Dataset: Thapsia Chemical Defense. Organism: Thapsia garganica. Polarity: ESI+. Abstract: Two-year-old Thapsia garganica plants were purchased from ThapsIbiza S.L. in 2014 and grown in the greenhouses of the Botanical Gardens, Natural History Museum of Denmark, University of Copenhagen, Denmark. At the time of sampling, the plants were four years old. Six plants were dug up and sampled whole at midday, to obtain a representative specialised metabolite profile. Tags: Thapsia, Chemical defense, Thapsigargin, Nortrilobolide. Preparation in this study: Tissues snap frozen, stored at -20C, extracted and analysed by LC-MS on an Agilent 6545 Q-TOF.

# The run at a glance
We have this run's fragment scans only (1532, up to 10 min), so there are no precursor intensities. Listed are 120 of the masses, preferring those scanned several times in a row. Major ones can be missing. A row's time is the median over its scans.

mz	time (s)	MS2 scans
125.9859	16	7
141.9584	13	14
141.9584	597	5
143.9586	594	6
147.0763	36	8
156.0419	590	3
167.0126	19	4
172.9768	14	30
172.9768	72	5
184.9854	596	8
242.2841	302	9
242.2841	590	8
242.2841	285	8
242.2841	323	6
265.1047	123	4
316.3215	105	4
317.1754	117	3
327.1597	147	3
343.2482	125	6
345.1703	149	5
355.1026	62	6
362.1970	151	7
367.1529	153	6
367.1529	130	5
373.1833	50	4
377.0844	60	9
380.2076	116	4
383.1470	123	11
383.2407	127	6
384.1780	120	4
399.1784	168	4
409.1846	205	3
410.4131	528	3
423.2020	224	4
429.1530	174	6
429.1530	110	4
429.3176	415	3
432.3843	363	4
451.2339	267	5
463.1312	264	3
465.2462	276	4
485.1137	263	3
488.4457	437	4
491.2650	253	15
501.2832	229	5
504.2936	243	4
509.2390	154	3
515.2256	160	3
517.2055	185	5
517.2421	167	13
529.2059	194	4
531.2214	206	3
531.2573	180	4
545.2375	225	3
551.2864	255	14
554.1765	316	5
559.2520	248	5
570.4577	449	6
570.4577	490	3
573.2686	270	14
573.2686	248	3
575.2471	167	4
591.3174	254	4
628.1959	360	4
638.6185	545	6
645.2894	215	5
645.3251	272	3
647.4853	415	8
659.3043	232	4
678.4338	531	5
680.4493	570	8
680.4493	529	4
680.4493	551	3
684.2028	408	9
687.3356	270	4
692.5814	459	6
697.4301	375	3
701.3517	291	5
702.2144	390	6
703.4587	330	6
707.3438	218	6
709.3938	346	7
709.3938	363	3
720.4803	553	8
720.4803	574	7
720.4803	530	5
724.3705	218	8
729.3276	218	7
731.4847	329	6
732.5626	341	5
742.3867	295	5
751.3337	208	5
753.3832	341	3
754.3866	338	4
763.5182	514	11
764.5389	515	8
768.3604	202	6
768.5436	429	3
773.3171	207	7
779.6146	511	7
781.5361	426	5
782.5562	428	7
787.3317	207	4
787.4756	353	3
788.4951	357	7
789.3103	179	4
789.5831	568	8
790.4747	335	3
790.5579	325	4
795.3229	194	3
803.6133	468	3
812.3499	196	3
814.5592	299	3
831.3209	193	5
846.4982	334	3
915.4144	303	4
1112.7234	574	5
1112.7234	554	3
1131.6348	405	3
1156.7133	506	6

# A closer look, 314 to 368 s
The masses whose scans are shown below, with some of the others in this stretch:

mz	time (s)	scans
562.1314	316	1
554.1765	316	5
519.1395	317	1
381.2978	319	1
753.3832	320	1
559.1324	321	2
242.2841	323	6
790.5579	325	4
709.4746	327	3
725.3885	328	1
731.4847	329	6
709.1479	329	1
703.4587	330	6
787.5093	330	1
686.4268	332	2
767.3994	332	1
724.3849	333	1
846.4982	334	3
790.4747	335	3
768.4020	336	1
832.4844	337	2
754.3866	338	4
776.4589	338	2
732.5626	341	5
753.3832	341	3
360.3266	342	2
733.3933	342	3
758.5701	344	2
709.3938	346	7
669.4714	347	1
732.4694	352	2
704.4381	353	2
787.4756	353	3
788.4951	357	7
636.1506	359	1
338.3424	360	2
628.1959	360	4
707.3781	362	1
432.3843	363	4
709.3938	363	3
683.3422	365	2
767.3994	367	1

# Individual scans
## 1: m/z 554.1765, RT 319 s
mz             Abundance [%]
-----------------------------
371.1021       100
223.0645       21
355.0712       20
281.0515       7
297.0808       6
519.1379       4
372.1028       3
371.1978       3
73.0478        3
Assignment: Reads as siloxane background ion.

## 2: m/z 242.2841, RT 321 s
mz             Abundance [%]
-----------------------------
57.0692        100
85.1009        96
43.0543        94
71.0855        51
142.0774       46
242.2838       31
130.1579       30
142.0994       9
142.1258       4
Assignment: Ion formula C16H36N+; adduct and structure open. Likely class: Organonitrogen compounds.
Annotated peaks: 43.0543 = C3H7+; 57.0692 = C4H9+; 71.0855 = C5H11+; 85.1009 = C6H13+; 130.1579 = C8H20N+; 242.2838 = C16H36N+ (precursor)

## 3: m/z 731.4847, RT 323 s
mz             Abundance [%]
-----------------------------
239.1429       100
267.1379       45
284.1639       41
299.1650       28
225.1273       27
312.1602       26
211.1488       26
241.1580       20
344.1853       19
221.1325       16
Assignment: No formula scored well. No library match.

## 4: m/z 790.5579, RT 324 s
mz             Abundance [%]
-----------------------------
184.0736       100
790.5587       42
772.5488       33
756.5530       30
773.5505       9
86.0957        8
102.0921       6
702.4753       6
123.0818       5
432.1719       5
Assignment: Tentative composition C42H81NO10P+.
Annotated peaks: 86.0957 = C5H12N+; 102.0921 = C5H12NO+; 184.0736 = C5H15NO4P+; 772.5488 = C42H79NO9P+ (loss of H2O); 790.5587 = C42H81NO10P+ (precursor)

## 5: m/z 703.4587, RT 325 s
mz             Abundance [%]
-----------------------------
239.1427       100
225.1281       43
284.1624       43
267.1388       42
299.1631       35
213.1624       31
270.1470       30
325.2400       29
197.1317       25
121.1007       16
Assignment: Low-mass fragments fit 121.1007 C9H13+. No formula scored well. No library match.

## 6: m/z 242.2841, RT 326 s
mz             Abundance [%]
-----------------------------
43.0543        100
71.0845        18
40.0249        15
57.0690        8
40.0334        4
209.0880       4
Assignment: Ion formula C16H36N+; adduct and structure open. Likely class: Organonitrogen compounds.
Annotated peaks: 43.0543 = C3H7+; 57.0690 = C4H9+; 71.0845 = C5H11+

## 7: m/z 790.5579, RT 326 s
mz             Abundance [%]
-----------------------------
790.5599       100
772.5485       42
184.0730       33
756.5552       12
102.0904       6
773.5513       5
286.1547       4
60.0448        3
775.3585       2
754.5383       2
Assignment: Tentative composition C42H81NO10P+.
Annotated peaks: 60.0448 = C2H6NO+; 102.0904 = C5H12NO+; 184.0730 = C5H15NO4P+; 286.1547 = C14H25NO3P+; 754.5383 = C42H77NO8P+ (loss of 2 H2O); 772.5485 = C42H79NO9P+ (loss of H2O); 790.5599 = C42H81NO10P+ (precursor)

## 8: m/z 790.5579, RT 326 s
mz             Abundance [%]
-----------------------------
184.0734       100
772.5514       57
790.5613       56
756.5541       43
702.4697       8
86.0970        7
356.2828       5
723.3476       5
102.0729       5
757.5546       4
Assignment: Tentative composition C42H81NO10P+.
Annotated peaks: 86.0970 = C5H12N+; 184.0734 = C5H15NO4P+; 702.4697 = C37H69NO9P+ (loss of C5H12O); 772.5514 = C42H79NO9P+ (loss of H2O); 790.5613 = C42H81NO10P+ (precursor)

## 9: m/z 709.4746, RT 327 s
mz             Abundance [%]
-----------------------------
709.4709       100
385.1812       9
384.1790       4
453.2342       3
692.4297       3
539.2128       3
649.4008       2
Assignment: Tentative composition C38H71NaO8P+. This scan alone may not settle the call.

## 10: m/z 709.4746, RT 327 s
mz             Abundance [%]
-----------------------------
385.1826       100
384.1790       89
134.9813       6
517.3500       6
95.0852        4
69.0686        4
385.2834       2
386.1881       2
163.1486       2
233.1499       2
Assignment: Tentative composition C38H71NaO8P+. This scan alone may not settle the call.

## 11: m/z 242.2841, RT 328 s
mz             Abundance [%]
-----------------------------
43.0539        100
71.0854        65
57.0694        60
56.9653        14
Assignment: Ion formula C16H36N+; adduct and structure open. Likely class: Organonitrogen compounds.
Annotated peaks: 43.0539 = C3H7+; 57.0694 = C4H9+; 71.0854 = C5H11+

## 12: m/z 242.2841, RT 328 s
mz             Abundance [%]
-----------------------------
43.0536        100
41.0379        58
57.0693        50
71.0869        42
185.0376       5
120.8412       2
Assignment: Ion formula C16H36N+; adduct and structure open. Likely class: Organonitrogen compounds.
Annotated peaks: 41.0379 = C3H5+; 43.0536 = C3H7+; 57.0693 = C4H9+

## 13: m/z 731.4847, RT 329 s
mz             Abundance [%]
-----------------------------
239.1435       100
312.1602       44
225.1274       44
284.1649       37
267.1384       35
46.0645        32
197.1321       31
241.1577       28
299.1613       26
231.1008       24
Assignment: Low-mass fragments fit 46.0645 C2H8N+. No formula scored well. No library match.

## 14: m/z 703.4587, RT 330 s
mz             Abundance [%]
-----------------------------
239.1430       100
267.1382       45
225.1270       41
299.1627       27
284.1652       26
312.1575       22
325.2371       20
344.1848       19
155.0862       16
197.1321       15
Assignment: Low-mass fragments fit 155.0862 C12H11+. No formula scored well. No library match.

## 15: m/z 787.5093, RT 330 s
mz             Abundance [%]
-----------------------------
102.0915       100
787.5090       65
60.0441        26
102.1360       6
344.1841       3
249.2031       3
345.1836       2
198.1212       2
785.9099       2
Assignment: Low-mass fragments fit 102.0915 C5H12NO+, 60.0441 C2H6NO+. No formula scored well. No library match.

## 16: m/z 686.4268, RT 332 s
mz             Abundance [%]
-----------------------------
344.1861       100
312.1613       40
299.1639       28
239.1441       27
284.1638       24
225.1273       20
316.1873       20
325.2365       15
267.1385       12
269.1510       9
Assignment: No formula scored well. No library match.

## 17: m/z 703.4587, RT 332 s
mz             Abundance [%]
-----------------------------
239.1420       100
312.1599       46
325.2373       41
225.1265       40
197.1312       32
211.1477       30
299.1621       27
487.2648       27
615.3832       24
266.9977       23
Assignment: No formula scored well. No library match.

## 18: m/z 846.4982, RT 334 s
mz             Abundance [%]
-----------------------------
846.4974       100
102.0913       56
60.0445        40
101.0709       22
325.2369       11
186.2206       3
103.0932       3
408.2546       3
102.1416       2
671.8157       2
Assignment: Low-mass fragments fit 101.0709 C4H9N2O+, 60.0445 C2H6NO+. No formula scored well. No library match.

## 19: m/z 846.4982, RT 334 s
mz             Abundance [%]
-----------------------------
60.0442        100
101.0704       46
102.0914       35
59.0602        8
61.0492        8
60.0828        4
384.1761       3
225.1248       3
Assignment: Low-mass fragments fit 101.0704 C4H9N2O+, 60.0442 C2H6NO+, 59.0602 C2H7N2+. No formula scored well. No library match.

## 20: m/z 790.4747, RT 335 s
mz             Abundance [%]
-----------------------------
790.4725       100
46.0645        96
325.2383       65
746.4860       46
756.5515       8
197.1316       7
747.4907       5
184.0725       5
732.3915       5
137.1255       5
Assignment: Precursor loses CO2 to 746.4860. Low-mass fragments fit 46.0645 C2H8N+. No formula scored well. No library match.

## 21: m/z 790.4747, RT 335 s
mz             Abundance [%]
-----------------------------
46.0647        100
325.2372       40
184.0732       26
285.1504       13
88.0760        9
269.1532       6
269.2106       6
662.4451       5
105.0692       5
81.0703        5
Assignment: Low-mass fragments fit 105.0692 C8H9+, 88.0760 C4H10NO+, 46.0647 C2H8N+. No formula scored well. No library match.

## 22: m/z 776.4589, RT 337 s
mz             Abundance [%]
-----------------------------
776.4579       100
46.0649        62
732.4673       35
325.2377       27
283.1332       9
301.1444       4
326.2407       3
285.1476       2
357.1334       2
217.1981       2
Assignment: Precursor loses CO2 to 732.4673. Low-mass fragments fit 46.0649 C2H8N+. No formula scored well. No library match.

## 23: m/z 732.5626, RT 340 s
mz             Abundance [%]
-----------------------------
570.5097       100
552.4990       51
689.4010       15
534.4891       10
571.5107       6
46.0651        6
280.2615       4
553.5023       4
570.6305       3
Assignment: [M+H]+ of HexCer 34:1;O4, C40H77NO10.
Annotated peaks: 46.0651 = C2H8N+; 280.2615 = C18H34NO+; 534.4891 = C34H64NO3+; 552.4990 = C34H66NO4+; 570.5097 = C34H68NO5+

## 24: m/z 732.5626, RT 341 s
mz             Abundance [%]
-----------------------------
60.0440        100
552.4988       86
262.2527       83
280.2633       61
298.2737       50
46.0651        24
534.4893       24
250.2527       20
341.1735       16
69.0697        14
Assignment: Likely formula C40H77NO10 ([M+H]+, ion C40H78NO10+). Likely class: Sphingolipids.
Annotated peaks: 46.0651 = C2H8N+; 60.0440 = C2H6NO+; 69.0697 = C5H9+; 250.2527 = C17H32N+; 262.2527 = C18H32N+; 280.2633 = C18H34NO+; 298.2737 = C18H36NO2+; 341.1735 = C21H25O4+; 534.4893 = C34H64NO3+; 552.4988 = C34H66NO4+

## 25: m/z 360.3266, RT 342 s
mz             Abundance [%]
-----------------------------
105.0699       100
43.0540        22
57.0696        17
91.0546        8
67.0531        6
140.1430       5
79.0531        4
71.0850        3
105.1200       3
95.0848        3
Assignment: Ion formula C24H42NO+; adduct and structure open.
Annotated peaks: 43.0540 = C3H7+; 57.0696 = C4H9+; 67.0531 = C5H7+; 79.0531 = C6H7+; 91.0546 = C7H7+; 105.0699 = C8H9+; 140.1430 = C9H18N+

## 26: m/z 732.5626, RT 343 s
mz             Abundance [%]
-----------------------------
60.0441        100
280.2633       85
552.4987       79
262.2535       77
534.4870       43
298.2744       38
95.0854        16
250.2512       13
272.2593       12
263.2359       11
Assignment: Likely formula C40H77NO10 ([M+H]+, ion C40H78NO10+). Likely class: Sphingolipids.
Annotated peaks: 60.0441 = C2H6NO+; 95.0854 = C7H11+; 250.2512 = C17H32N+; 262.2535 = C18H32N+; 263.2359 = C18H31O+; 272.2593 = C16H34NO2+; 280.2633 = C18H34NO+; 298.2744 = C18H36NO2+; 534.4870 = C34H64NO3+; 552.4987 = C34H66NO4+

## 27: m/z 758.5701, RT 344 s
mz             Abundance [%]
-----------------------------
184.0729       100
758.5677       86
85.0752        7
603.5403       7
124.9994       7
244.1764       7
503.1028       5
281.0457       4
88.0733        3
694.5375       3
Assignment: Level 3: PC 34:2 | C42H80NO8P | [M+H]+.
Annotated peaks: 124.9994 = C2H6O4P+; 184.0729 = C5H15NO4P+; 758.5677 = C42H81NO8P+ (precursor)

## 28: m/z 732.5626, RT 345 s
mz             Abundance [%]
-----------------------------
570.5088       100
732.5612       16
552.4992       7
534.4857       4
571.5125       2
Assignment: [M+H]+ of HexCer 34:1;O4, C40H77NO10.
Annotated peaks: 552.4992 = C34H66NO4+; 570.5088 = C34H68NO5+; 732.5612 = C40H78NO10+ (precursor)

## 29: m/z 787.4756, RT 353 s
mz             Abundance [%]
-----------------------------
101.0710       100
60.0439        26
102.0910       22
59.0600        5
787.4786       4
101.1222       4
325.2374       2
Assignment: Low-mass fragments fit 101.0710 C4H9N2O+, 60.0439 C2H6NO+, 59.0600 C2H7N2+. No formula scored well. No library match.

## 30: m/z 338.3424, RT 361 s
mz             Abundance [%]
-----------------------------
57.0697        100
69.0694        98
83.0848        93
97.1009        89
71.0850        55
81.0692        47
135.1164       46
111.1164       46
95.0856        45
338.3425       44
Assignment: Likely formula C22H43NO ([M+H]+, ion C22H44NO+). Likely class: Fatty Acyls.
Annotated peaks: 57.0697 = C4H9+; 69.0694 = C5H9+; 71.0850 = C5H11+; 81.0692 = C6H9+; 83.0848 = C6H11+; 95.0856 = C7H11+; 97.1009 = C7H13+; 111.1164 = C8H15+; 135.1164 = C10H15+; 338.3425 = C22H44NO+ (precursor)

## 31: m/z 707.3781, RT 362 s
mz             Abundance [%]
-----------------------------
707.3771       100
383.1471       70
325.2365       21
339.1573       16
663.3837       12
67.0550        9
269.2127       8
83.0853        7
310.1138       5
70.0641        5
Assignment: Precursor loses CO2 to 663.3837. Low-mass fragments fit 83.0853 C6H11+, 70.0641 C4H8N+, 67.0550 C5H7+. No formula scored well. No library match.

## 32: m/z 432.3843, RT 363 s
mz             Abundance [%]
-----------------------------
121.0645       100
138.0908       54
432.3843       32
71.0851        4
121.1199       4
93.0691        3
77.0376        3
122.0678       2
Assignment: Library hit: CCCCCCCCCCCCCCCCCCCC(=O)NCCc1ccc(O)cc1; C28H49NO2; [M+H]+. Branching and double-bond position are not determined by this spectrum. Compound class: Benzenoids / Phenols.
Annotated peaks: 71.0851 = C5H11+; 93.0691 = C7H9+; 121.0645 = C8H9O+; 138.0908 = C8H12NO+; 432.3843 = C28H50NO2+ (precursor)

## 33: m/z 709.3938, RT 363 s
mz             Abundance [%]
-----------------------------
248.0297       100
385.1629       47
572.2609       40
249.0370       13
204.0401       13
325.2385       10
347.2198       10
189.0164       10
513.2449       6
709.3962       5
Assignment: Tentative composition C39H58NaO10+.
Annotated peaks: 325.2385 = C19H33O4+; 709.3962 = C39H58NaO10+ (precursor)

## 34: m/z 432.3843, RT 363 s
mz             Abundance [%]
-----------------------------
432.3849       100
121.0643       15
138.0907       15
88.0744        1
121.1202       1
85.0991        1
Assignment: [M+H]+ of C28H49NO2; a weak lead is N-[2-(4-hydroxyphenyl)ethyl]icosanamide, CCCCCCCCCCCCCCCCCCCC(=O)NCCc1ccc(O)cc1 or something close to it. Likely class: Phenols.
Structure candidates for C28H49NO2 [M+H]+, most likely first: N-[2-(4-hydroxyphenyl)ethyl]icosanamide, CCCCCCCCCCCCCCCCCCCC(=O)NCCc1ccc(O)cc1 0.23; N-[2-(2-hydroxyphenyl)ethyl]icosanamide, CCCCCCCCCCCCCCCCCCCC(=O)NCCc1ccccc1O 0.18; other 0.59
Annotated peaks: 88.0744 = C4H10NO+; 121.0643 = C8H9O+; 138.0907 = C8H12NO+; 432.3849 = C28H50NO2+ (precursor)

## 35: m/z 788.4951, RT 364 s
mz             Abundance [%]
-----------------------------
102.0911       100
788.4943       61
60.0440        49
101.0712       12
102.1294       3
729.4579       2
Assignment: Low-mass fragments fit 101.0712 C4H9N2O+, 60.0440 C2H6NO+. No formula scored well. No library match.

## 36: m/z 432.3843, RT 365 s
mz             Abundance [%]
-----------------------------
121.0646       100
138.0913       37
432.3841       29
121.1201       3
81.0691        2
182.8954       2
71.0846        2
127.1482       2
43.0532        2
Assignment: Likely N-[2-(4-hydroxyphenyl)ethyl]icosanamide, CCCCCCCCCCCCCCCCCCCC(=O)NCCc1ccc(O)cc1 or a close isomer (C28H49NO2, [M+H]+). Likely class: Phenols.
Structure candidates for C28H49NO2 [M+H]+, most likely first: N-[2-(4-hydroxyphenyl)ethyl]icosanamide, CCCCCCCCCCCCCCCCCCCC(=O)NCCc1ccc(O)cc1 0.50; other 0.50
Annotated peaks: 121.0646 = C8H9O+; 138.0913 = C8H12NO+; 432.3841 = C28H50NO2+ (precursor)

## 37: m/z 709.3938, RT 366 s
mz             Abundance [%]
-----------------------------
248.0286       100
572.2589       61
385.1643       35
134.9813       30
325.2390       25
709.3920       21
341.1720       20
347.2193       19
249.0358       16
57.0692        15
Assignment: Tentative composition C39H58NaO10+.
Annotated peaks: 57.0692 = C4H9+; 248.0286 = C10H9NaO6+•; 249.0358 = C10H10NaO6+; 385.1643 = C22H25O6+; 709.3920 = C39H58NaO10+ (precursor)

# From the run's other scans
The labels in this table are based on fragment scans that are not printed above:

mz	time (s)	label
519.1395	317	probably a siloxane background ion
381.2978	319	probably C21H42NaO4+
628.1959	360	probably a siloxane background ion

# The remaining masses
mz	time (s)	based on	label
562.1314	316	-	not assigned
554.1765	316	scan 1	probably a siloxane background ion
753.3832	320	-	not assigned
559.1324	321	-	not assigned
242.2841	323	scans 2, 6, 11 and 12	C16H36N+
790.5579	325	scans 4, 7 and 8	tentatively C42H81NO10P+
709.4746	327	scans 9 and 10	tentatively C38H71NaO8P+
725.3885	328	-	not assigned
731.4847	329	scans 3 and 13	not assigned
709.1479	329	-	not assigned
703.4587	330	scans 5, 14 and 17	not assigned
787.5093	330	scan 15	not assigned
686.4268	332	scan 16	not assigned
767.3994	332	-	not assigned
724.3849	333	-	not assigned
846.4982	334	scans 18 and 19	not assigned
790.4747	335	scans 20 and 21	not assigned
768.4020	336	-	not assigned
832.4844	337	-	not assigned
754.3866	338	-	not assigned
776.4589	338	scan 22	not assigned
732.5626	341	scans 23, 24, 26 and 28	HexCer 34:1;O4, C40H77NO10 [M+H]+
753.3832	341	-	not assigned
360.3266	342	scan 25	C24H42NO+
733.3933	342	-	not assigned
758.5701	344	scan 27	PC 34:2, C42H80NO8P [M+H]+
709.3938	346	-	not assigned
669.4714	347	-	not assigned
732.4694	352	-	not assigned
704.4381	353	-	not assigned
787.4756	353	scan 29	not assigned
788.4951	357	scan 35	not assigned
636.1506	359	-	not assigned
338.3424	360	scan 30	probably C22H43NO [M+H]+
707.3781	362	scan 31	not assigned
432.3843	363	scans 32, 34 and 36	putatively CCCCCCCCCCCCCCCCCCCC(=O)NCCc1ccc(O)cc1 or an isomer, C28H49NO2 [M+H]+
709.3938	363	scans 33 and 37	tentatively C39H58NaO10+
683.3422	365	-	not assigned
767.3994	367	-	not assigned